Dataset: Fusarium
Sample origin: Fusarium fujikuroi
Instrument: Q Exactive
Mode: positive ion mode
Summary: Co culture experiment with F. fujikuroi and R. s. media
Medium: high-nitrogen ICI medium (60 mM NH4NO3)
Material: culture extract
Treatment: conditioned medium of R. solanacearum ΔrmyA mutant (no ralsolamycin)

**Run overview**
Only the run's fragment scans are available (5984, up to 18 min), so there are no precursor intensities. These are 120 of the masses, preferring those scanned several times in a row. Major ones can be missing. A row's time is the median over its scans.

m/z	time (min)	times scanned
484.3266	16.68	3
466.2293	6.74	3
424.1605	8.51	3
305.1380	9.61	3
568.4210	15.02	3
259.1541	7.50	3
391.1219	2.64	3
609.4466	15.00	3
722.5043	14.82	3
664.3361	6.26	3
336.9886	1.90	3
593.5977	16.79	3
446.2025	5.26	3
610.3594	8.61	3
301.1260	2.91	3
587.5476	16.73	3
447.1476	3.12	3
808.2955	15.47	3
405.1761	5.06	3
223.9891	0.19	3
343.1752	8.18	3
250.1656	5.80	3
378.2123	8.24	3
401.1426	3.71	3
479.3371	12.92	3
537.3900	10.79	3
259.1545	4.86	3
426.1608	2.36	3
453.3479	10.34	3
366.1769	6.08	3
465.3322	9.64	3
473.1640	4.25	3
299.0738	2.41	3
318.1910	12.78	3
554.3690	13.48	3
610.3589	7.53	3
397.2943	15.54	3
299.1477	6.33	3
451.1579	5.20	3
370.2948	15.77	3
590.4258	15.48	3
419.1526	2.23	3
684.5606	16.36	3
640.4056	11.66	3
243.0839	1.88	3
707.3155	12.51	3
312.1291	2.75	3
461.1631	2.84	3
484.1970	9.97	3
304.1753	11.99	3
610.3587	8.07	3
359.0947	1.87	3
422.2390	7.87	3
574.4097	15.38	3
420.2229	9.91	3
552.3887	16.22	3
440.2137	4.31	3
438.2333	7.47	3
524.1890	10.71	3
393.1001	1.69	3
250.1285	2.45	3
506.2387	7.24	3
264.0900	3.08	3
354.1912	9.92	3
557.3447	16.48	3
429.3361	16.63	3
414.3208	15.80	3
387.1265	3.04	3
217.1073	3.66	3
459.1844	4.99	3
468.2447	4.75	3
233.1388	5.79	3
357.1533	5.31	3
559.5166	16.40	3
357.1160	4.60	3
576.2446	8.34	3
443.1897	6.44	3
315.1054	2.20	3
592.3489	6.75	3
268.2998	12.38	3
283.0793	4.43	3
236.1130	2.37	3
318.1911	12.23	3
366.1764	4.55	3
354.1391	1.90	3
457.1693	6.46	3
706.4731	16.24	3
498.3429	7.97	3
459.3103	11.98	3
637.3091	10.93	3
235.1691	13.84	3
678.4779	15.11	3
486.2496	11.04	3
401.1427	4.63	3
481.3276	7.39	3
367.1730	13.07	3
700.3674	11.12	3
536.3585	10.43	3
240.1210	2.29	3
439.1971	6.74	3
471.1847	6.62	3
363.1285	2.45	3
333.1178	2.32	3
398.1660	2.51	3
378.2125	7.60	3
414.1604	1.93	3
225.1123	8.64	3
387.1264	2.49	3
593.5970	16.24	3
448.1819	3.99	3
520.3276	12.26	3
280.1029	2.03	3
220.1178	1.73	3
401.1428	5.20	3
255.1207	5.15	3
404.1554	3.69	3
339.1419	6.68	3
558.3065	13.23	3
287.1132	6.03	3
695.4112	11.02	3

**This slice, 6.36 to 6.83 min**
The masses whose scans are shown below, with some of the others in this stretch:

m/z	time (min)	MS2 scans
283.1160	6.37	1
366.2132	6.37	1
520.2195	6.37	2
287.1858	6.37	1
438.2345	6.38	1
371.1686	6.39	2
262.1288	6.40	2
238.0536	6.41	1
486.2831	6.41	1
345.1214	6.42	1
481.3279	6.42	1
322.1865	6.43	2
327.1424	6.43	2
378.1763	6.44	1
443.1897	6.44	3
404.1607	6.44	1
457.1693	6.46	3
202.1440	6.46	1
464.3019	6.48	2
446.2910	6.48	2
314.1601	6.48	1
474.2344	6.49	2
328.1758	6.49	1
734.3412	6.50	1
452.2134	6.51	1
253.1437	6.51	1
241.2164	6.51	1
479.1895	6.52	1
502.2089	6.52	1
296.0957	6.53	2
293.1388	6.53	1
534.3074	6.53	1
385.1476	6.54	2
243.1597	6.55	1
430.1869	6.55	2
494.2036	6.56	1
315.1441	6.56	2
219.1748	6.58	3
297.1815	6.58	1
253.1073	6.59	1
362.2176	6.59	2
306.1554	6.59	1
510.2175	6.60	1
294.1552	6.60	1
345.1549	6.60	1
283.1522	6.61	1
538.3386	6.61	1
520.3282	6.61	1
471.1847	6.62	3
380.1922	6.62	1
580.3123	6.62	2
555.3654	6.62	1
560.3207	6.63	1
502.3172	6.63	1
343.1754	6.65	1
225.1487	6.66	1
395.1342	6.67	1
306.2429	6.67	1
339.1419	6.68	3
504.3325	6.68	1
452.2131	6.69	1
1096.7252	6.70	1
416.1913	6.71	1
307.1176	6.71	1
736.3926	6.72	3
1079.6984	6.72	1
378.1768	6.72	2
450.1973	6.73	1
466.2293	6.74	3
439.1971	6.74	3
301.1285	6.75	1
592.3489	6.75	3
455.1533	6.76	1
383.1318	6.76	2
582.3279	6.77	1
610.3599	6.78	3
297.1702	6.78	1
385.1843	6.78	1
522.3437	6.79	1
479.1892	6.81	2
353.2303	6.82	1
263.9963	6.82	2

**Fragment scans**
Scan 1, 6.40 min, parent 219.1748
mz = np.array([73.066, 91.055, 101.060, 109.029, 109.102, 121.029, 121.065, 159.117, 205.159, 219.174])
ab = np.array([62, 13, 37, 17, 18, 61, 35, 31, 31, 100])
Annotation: Best ion formula, uncertain: C15H23O+. (p = 0.78)

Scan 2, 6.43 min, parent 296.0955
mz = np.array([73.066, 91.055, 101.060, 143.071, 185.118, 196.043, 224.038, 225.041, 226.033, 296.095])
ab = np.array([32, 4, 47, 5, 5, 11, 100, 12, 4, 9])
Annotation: Likely metal adduct ion. (p = 0.52)

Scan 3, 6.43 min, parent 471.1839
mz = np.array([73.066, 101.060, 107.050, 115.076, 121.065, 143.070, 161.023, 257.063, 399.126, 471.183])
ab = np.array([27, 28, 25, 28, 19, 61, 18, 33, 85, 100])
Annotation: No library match. Ranked ion formulas (unconfirmed): C26H31O6S+, score 0.16; C20H32NaO11+, score 0.09. By mass alone: 101.060 C5H9O2+, 73.066 C4H9O+.

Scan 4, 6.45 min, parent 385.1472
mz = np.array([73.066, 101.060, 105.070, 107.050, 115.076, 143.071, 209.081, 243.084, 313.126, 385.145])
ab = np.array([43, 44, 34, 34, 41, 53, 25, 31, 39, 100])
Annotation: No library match. No confident formula. By mass alone: 107.050 C7H7O+, 105.070 C8H9+, 101.060 C5H9O2+, 73.066 C4H9O+.

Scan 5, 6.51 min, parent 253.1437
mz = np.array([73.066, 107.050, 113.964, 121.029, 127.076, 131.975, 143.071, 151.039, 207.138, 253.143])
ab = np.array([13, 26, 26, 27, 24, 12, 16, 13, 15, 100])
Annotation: The ion at 127.076 would be the monomer if this is a proton-bound dimer. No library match. No confident formula. Precursor loses CH2O2 to 207.138. By mass alone: 73.066 C4H9O+.

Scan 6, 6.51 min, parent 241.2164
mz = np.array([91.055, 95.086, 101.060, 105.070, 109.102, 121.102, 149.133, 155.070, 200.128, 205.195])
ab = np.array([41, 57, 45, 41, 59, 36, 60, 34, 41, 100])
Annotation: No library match. No confident formula. Precursor loses 2 H2O to 205.195. By mass alone: 109.102 C8H13+, 101.060 C5H9O2+, 95.086 C7H11+.

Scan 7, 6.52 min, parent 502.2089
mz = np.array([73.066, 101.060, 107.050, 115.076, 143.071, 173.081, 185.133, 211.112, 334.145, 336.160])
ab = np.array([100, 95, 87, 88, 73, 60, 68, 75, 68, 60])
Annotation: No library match. Ranked ion formulas (unconfirmed): C26H32NO9+, score 0.21. By mass alone: 101.060 C5H9O2+, 73.066 C4H9O+.

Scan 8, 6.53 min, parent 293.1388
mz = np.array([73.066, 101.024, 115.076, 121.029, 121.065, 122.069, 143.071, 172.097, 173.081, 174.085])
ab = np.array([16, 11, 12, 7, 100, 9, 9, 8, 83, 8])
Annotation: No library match. Ranked ion formulas (unconfirmed): C16H21O5+, score 0.60. The first would be C16H20O5 as [M+H]+. Under C16H21O5+: assigned product ions: 173.081 C8H13O4+, 121.065 C8H9O+.

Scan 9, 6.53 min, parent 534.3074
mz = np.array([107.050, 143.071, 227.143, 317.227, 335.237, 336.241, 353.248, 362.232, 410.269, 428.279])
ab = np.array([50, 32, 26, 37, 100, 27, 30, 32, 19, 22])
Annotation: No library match. Ranked ion formulas (unconfirmed): C29H44NO8+, score 0.41. By mass alone: 107.050 C7H7O+.

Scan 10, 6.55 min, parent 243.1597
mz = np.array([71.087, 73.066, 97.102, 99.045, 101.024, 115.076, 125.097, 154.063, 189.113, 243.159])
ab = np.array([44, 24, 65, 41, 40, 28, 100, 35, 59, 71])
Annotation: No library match. No confident formula. Precursor loses C6H10O4 to 97.102. By mass alone: 101.024 C4H5O3+, 99.045 C5H7O2+, 97.102 C7H13+, 73.066 C4H9O+, 71.087 C5H11+.

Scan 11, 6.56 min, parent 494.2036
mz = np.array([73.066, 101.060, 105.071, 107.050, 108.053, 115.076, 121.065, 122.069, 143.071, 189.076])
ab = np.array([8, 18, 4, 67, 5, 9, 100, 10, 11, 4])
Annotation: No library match. No confident formula. By mass alone: 101.060 C5H9O2+, 73.066 C4H9O+.

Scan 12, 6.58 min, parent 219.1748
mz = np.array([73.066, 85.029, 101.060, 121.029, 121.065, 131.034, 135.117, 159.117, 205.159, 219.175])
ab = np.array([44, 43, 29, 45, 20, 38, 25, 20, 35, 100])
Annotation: Best ion formula, uncertain: C15H23O+. A better scan would help confirm this. (p = 0.76)

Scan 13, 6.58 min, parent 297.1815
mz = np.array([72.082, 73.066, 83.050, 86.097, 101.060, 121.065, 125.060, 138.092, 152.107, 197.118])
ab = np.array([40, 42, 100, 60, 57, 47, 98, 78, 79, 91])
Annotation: Peaks explained: 197.118 C11H17O3+, 152.107 C9H14NO+, 125.060 C7H9O2+, 83.050 C5H7O+. Best ion formula, uncertain: C15H25N2O4+. (p = 0.65)

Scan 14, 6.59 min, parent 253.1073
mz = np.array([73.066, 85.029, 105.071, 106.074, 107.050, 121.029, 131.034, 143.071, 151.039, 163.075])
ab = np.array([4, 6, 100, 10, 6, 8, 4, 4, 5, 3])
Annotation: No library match. Ranked ion formulas (unconfirmed): C13H17O5+, score 0.69. The first would be C13H16O5 as [M+H]+. By mass alone: 105.071 C8H9+, 85.029 C4H5O2+.

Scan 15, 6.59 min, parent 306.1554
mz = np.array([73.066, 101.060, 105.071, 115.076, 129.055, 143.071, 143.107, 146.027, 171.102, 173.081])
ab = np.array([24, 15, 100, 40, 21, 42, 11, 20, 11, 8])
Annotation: Peaks explained: 129.055 C6H9O3+, 115.076 C6H11O2+, 105.071 C8H9+, 73.066 C4H9O+. Best ion formula, uncertain: C13H24NO7+. (p = 0.67)

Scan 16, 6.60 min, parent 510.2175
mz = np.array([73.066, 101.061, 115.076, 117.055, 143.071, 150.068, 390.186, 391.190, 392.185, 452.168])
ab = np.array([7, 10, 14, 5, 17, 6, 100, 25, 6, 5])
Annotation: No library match. No confident formula. By mass alone: 101.061 C5H9O2+, 73.066 C4H9O+.

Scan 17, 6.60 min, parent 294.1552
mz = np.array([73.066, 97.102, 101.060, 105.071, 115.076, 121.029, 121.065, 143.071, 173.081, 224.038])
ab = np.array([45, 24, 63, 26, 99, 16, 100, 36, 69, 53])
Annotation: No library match. Ranked ion formulas (unconfirmed): C12H24NO7+, score 0.53. The first would be C12H20O7 as [M+NH4]+. By mass alone: 101.060 C5H9O2+, 97.102 C7H13+, 73.066 C4H9O+.

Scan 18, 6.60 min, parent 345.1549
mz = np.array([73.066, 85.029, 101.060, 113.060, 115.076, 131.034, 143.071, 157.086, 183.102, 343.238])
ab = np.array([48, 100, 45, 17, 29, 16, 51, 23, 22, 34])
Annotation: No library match. Ranked ion formulas (unconfirmed): C16H25O8+, score 0.63; C17H21N4O4+, score 0.23. The first would be C16H24O8 as [M+H]+. Precursor loses C6H10O5 to 183.102. By mass alone: 101.060 C5H9O2+, 85.029 C4H5O2+, 73.066 C4H9O+.

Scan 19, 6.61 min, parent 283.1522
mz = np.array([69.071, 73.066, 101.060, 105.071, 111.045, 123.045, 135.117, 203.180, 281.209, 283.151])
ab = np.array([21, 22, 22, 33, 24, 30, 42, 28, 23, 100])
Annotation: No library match. No confident formula. By mass alone: 105.071 C8H9+, 73.066 C4H9O+, 69.071 C5H9+.

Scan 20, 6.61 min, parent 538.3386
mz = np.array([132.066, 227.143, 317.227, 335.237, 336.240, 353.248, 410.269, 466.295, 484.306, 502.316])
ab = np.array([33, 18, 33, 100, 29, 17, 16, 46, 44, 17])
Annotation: Fragment formulas: 502.316 C29H44NO6+, 484.306 C29H42NO5+, 466.295 C29H40NO4+, 410.269 C26H36NO3+, 227.143 C16H19O+, 132.066 C5H10NO3+. C29H48NO8+; most likely C29H47NO8 as [M+H]+. No structure assigned.

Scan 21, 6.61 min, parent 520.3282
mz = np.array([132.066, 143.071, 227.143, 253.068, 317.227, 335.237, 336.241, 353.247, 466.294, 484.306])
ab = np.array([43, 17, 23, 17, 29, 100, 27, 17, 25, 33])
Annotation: Comes out with scan 20, and together they fit one molecule, C29H47NO8, as [M+H]+ there and [M+H-H2O]+ here. The ion is then C29H46NO7+.

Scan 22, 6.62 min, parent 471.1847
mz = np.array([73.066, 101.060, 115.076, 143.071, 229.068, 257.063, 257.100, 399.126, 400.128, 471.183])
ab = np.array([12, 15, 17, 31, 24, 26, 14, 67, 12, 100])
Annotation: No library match. No confident formula. By mass alone: 73.066 C4H9O+.

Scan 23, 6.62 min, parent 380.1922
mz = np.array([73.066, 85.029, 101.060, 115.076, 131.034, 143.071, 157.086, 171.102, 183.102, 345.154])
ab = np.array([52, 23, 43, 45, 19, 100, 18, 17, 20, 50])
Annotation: Assigned product ions: 345.154 C16H25O8+, 115.076 C6H11O2+, 101.060 C5H9O2+, 73.066 C4H9O+. C16H30NO9+; most likely C16H26O9 as [M+NH4]+. No structure assigned. (p = 0.90)

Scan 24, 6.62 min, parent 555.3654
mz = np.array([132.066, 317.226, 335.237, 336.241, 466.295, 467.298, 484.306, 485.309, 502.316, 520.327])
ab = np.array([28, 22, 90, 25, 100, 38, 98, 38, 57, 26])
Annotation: Appears at about the same time as scan 20, and the two masses fit one molecule, C29H47NO8, as [M+H]+ there and [M+NH4]+ here. The ion is then C29H51N2O8+.
Ranked candidates for C29H47NO8 [M+NH4]+: CC(CCC(=O)NCC(=O)OCC(O)CO)C1CCC2C3C(=O)CC4CC(O)CCC4(C)C3CC(O)C12C (in silico) (16%) | not listed (84%)

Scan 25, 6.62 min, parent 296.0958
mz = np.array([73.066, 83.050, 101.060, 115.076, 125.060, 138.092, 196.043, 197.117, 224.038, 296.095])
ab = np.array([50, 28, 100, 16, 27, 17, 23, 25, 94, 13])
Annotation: Likely metal adduct ion. (p = 0.52)

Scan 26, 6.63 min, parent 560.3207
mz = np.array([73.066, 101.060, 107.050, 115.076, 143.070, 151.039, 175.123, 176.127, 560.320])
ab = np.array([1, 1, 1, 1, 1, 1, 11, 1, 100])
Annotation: Comes out with scan 20, and together they fit one molecule, C29H47NO8, as [M+H]+ there and [M+Na]+ here. So this ion is probably C29H47NNaO8+.

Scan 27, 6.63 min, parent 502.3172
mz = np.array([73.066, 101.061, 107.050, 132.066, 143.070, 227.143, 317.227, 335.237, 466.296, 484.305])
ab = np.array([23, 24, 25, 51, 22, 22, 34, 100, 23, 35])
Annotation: Elutes with scan 20, and together they fit one molecule, C29H47NO8, as [M+H]+ there and [M+H-2H2O]+ here. That would make the ion C29H44NO6+.

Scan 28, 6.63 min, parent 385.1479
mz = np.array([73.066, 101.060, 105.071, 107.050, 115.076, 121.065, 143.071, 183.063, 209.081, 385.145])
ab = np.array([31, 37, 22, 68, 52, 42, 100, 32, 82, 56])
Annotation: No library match. No confident formula. By mass alone: 105.071 C8H9+, 101.060 C5H9O2+, 73.066 C4H9O+.

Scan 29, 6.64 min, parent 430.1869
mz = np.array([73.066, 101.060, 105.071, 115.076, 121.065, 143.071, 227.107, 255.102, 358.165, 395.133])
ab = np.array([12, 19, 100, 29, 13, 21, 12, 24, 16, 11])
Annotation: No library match. Ranked ion formulas (unconfirmed): C23H28NO7+, score 0.61. Under C23H28NO7+: assigned ions: 255.102 C16H15O3+, 115.076 C6H11O2+, 105.071 C8H9+. Precursor loses C8H13NO5 to 227.107.

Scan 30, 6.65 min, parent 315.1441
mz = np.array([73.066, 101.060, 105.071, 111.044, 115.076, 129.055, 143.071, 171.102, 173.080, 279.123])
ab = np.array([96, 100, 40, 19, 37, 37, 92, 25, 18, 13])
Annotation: Fragment formulas: 105.071 C8H9+, 101.060 C5H9O2+, 73.066 C4H9O+. Best ion formula, uncertain: C15H23O7+. (p = 0.56)

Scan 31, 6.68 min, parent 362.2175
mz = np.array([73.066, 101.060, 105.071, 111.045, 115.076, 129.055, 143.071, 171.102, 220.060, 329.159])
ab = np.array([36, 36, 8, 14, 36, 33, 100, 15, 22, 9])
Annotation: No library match. Ranked ion formulas (unconfirmed): C17H32NO7+, score 0.70. By mass alone: 105.071 C8H9+, 101.060 C5H9O2+, 73.066 C4H9O+.

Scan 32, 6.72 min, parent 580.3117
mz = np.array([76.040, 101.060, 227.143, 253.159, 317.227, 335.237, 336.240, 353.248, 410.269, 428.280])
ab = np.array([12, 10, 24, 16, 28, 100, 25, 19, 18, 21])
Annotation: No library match. No confident formula. By mass alone: 76.040 C2H6NO2+.

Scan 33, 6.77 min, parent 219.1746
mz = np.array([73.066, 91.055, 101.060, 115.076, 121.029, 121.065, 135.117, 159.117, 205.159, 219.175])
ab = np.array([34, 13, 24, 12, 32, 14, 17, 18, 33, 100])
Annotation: Best ion formula, uncertain: C15H23O+. (p = 0.78)

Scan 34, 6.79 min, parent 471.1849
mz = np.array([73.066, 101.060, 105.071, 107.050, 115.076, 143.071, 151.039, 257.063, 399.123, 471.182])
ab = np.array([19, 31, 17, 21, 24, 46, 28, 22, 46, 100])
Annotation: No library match. No confident formula. By mass alone: 107.050 C7H7O+, 105.071 C8H9+, 101.060 C5H9O2+, 73.066 C4H9O+.

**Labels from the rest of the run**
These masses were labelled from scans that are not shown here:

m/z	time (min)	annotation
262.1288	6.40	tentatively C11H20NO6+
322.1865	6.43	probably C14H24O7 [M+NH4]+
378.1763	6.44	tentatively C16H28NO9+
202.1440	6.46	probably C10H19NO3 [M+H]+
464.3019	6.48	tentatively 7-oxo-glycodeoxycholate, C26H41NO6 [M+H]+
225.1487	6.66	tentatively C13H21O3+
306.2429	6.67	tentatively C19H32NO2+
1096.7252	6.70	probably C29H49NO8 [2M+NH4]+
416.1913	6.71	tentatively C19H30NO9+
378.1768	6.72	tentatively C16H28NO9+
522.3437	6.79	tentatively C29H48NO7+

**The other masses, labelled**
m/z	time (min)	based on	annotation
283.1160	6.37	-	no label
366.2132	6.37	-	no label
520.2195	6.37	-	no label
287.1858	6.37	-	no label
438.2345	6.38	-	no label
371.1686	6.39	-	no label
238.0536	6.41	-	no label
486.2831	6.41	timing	probably [M+Na]+ of the molecule that gives 464.3019 (tentatively 7-oxo-glycodeoxycholate)
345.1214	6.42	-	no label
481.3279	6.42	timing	probably [M+NH4]+ of the molecule that gives 464.3019 (tentatively 7-oxo-glycodeoxycholate)
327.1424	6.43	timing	probably [M+Na]+ of the molecule that gives 322.1865 (C14H24O7)
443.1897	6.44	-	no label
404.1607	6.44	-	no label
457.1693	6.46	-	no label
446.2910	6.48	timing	probably [M+H-H2O]+ of the molecule that gives 464.3019 (tentatively 7-oxo-glycodeoxycholate)
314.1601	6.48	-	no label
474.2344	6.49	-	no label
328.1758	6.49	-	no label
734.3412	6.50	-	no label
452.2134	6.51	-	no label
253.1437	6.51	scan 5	no label
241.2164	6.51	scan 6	no label
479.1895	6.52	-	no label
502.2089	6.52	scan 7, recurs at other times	no label (perhaps background, or a peak's tail)
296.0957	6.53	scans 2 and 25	probably a metal adduct ion
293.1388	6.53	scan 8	no label
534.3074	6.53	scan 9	no label
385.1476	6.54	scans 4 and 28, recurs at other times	no label (perhaps background, or a peak's tail)
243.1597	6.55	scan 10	no label
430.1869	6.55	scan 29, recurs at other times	no label (perhaps background, or a peak's tail)
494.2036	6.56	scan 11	no label
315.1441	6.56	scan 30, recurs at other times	tentatively C15H23O7+ (perhaps background, or a peak's tail)
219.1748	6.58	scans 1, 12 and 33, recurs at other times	tentatively C15H23O+ (perhaps background, or a peak's tail)
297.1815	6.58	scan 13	tentatively C15H25N2O4+
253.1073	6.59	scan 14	no label
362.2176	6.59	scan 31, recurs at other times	no label (perhaps background, or a peak's tail)
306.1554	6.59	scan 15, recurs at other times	tentatively C13H24NO7+ (perhaps background, or a peak's tail)
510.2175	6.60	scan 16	no label
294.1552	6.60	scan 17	no label
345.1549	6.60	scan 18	no label
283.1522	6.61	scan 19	no label
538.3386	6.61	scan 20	probably C29H47NO8 [M+H]+
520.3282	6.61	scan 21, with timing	probably [M+H-H2O]+ of the molecule that gives 538.3386 (C29H47NO8)
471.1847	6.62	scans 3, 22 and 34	no label
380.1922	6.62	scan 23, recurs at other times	probably C16H26O9 [M+NH4]+ (perhaps background, or a peak's tail)
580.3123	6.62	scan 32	no label
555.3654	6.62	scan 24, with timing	probably [M+NH4]+ of the molecule that gives 538.3386 (C29H47NO8)
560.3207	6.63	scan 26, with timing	probably [M+Na]+ of the molecule that gives 538.3386 (C29H47NO8)
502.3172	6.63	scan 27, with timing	probably [M+H-2H2O]+ of the molecule that gives 538.3386 (C29H47NO8)
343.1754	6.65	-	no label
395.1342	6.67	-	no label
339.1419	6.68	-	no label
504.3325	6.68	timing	probably [M+H-2H2O]+ of the molecule that gives 1096.7252 (C29H49NO8)
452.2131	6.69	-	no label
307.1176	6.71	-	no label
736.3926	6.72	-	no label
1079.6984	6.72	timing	probably [2M+H]+ of the molecule that gives 1096.7252 (C29H49NO8)
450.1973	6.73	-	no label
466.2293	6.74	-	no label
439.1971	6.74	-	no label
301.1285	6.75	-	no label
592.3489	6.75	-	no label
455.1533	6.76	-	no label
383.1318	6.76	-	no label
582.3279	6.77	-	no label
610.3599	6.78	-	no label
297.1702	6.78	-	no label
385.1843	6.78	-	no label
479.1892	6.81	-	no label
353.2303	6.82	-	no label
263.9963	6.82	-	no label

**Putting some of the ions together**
- At 6.43 min, 2 masses probably come from one molecule, C14H24O7: 322.1865 [M+NH4]+ and 327.1424 [M+Na]+.
- At 6.48 min, 4 masses probably come from one molecule, tentatively 7-oxo-glycodeoxycholate (C26H41NO6): 464.3019 [M+H]+, 486.2831 [M+Na]+, 481.3279 [M+NH4]+ and 446.2910 [M+H-H2O]+.
- At 6.61 min, 5 masses probably come from one molecule, C29H47NO8: 538.3386 [M+H]+, 560.3207 [M+Na]+, 555.3654 [M+NH4]+, 520.3282 [M+H-H2O]+ and 502.3172 [M+H-2H2O]+.
- At 6.70 min, 3 masses probably come from one molecule, C29H49NO8: 1096.7252 [2M+NH4]+, 504.3325 [M+H-2H2O]+ and 1079.6984 [2M+H]+.